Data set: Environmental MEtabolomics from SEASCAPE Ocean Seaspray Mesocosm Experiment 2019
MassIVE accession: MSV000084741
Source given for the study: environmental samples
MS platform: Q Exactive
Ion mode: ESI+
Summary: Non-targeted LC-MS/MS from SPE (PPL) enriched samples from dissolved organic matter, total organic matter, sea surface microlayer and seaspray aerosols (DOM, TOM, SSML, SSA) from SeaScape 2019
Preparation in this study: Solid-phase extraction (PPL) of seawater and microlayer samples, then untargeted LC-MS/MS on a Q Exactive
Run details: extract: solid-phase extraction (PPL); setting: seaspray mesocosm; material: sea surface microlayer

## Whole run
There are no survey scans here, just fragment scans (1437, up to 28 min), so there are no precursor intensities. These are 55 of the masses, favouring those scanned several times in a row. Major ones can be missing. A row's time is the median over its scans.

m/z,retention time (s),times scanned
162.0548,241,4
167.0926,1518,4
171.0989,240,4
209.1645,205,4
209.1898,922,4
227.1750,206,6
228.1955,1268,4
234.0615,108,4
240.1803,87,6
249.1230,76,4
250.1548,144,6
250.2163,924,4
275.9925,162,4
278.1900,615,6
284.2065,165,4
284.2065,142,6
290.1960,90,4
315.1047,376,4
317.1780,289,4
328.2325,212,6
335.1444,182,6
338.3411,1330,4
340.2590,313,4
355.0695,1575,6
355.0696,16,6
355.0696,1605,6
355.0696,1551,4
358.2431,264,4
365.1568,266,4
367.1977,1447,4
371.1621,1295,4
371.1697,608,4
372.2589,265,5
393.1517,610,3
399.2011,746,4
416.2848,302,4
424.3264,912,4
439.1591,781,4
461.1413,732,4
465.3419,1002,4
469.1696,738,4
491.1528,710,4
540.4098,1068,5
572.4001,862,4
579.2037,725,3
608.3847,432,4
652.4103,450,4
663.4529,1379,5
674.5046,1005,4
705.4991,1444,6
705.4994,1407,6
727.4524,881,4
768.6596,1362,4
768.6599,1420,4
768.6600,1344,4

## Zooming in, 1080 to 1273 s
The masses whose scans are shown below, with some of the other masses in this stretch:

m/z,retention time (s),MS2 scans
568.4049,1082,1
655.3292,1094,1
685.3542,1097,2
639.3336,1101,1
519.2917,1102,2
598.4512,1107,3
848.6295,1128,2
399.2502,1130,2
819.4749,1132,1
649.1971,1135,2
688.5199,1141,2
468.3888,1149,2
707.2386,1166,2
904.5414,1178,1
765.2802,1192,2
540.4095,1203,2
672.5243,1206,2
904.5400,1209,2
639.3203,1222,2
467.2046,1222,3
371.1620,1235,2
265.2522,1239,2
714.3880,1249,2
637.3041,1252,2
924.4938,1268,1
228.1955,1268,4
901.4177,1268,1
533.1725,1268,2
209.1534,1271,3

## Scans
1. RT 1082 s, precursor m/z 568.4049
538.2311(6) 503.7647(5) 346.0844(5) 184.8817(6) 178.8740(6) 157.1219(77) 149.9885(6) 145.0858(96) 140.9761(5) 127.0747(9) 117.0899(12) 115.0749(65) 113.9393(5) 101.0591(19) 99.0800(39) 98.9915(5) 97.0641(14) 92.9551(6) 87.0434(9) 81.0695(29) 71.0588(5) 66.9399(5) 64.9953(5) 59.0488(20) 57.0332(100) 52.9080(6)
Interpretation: Ion C28H58NO10+, likely [M+NH4]+ of C28H54O10; structure open. (p = 0.94)

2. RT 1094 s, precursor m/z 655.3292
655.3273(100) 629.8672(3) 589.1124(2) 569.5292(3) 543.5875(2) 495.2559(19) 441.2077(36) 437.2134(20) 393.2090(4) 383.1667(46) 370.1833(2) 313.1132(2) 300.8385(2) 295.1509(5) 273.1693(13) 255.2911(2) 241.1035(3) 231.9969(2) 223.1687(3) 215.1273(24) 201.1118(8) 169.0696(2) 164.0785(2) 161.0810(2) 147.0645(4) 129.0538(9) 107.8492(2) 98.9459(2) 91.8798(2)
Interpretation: Fragments: 441.2077 C20H34NaO9+, 437.2134 C21H34NaO8+, 383.1667 C17H28NaO8+, 215.1273 C11H19O4+. Ion C31H52NaO13+, likely [M+Na]+ of C31H52O13; structure open. (p = 0.90)

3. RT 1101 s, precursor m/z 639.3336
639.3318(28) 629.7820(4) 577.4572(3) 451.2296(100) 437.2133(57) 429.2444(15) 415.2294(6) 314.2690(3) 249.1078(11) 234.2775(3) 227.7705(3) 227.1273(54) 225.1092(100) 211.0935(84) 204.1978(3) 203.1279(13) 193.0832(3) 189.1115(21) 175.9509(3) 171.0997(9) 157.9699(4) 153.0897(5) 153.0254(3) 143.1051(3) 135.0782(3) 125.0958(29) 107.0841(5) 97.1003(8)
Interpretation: Fragment formulas: 451.2296 C22H36NaO8+, 225.1092 C10H18NaO4+, 211.0935 C9H16NaO4+. Ion C31H52NaO12+, likely [M+Na]+ of C31H52O12; structure open. (p = 0.99) Likely class: Glycerolipids.

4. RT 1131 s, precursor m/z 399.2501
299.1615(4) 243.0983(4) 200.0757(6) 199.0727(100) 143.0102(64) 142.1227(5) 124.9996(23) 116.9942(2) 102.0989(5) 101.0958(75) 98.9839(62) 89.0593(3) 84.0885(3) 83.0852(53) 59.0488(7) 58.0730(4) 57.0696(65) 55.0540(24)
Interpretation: Assigned product ions: 199.0727 C6H16O5P+, 143.0102 C2H8O5P+, 101.0958 C6H13O+, 98.9839 H4O4P+, 83.0852 C6H11+, 57.0696 C4H9+. Neutral formula C18H39O7P ([M+H]+); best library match Tri(butoxyethyl)phosphate, SMILES CCCCOCCOP(=O)(OCCOCCCC)OCCOCCCC.

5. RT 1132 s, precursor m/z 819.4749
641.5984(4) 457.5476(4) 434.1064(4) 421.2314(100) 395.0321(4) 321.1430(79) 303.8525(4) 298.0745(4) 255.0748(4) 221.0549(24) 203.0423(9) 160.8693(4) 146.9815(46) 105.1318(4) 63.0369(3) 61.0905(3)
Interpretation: Comes out with scan 4, and the two masses fit one molecule, C18H39O7P, as [M+H]+ there and [2M+Na]+ here. That would make the ion C36H78NaO14P2+.

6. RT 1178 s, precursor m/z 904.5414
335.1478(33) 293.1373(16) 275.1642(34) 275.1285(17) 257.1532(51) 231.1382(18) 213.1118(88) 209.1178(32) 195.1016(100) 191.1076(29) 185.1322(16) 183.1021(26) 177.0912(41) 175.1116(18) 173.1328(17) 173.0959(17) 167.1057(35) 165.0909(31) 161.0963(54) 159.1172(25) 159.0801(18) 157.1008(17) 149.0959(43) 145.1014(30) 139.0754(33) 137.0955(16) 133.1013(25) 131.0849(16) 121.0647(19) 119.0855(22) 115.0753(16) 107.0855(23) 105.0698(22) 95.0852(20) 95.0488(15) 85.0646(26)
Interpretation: Fragments: 213.1118 C11H17O4+, 195.1016 C11H15O3+. Ion C49H78NO14+, likely [M+NH4]+ of C49H74O14; structure open. (p = 0.98)

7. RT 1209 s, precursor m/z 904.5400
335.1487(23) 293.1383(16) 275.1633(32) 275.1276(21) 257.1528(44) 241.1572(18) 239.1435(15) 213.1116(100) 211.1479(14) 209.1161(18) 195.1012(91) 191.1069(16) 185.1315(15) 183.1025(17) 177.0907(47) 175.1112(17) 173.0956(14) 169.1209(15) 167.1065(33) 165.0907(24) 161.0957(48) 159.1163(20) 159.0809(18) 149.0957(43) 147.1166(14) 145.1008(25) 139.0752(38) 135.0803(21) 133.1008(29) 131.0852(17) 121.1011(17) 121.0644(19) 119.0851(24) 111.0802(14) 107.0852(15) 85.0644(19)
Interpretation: Fragments: 213.1116 C11H17O4+, 195.1012 C11H15O3+, 177.0907 C11H13O2+, 161.0957 C11H13O+. Ion C49H78NO14+, likely [M+NH4]+ of C49H74O14; structure open. (p = 0.98)

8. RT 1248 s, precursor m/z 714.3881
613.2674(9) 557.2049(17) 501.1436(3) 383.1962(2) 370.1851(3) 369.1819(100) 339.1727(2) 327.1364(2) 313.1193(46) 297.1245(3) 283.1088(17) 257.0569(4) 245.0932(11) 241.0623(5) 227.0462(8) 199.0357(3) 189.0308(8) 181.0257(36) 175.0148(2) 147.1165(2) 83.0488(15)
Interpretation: Fragments with one fitting formula: 83.0488 C5H7O+. Ranked ion formulas (unconfirmed): C36H62NO9P2+ 0.29. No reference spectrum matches.

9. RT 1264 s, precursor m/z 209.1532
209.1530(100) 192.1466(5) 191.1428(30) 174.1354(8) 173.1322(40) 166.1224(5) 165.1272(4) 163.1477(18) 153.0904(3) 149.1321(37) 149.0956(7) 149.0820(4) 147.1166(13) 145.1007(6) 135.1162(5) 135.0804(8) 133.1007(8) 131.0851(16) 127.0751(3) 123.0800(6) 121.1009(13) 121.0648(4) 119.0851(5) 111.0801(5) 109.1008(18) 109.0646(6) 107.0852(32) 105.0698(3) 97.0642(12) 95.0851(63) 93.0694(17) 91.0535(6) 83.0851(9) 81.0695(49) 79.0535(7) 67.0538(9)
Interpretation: Composition C13H21O2+; not identified further. (p = 1.00)

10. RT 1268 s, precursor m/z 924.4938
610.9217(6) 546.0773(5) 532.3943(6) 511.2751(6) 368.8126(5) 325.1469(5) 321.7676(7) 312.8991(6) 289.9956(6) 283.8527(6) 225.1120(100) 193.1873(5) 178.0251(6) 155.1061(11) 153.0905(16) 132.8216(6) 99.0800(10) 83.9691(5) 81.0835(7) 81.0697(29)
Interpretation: Ion formula probably C47H74NO17+. (p = 0.63)

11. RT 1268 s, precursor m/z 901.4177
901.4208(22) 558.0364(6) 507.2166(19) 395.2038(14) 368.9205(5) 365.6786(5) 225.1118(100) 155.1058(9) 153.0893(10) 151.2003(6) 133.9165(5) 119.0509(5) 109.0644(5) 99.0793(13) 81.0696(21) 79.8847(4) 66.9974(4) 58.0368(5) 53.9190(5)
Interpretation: Fragments with one fitting formula: 155.1058 C9H15O2+, 81.0696 C6H9+. No confident formula. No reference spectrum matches.

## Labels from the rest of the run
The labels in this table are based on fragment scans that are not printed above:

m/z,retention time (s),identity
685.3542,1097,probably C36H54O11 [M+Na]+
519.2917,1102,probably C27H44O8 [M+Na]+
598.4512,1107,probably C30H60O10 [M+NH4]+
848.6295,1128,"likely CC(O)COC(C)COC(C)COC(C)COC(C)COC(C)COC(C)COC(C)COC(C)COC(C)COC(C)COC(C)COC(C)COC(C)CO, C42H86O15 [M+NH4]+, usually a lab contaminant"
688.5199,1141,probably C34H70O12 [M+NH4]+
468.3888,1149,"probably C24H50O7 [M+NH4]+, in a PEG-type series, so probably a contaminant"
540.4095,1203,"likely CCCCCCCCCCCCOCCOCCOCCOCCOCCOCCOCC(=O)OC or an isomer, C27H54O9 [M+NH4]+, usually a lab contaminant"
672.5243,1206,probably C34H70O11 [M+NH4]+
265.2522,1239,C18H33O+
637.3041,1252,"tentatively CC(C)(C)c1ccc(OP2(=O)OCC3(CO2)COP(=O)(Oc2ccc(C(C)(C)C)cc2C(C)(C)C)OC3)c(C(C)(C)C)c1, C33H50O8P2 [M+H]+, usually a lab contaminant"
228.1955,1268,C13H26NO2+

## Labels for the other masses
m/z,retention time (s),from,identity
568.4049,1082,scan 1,probably C28H54O10 [M+NH4]+
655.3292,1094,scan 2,probably C31H52O13 [M+Na]+
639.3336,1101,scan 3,probably C31H52O12 [M+Na]+
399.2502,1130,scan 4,"putatively Tri(butoxyethyl)phosphate, C18H39O7P [M+H]+, usually a lab contaminant"
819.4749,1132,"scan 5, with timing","probably [2M+Na]+ of the molecule that gives 399.2502 (putatively Tri(butoxyethyl)phosphate), usually a lab contaminant"
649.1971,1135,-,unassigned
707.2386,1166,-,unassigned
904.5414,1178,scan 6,probably C49H74O14 [M+NH4]+
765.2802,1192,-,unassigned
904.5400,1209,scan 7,probably C49H74O14 [M+NH4]+
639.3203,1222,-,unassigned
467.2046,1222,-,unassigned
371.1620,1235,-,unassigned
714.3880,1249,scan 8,unassigned
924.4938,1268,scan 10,tentatively C47H74NO17+
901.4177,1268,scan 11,unassigned
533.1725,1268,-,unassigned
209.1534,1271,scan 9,C13H21O2+

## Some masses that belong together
- At 1130 s, 2 masses probably come from one molecule, putatively Tri(butoxyethyl)phosphate (C18H39O7P), usually a lab contaminant: 399.2502 [M+H]+ and 819.4749 [2M+Na]+.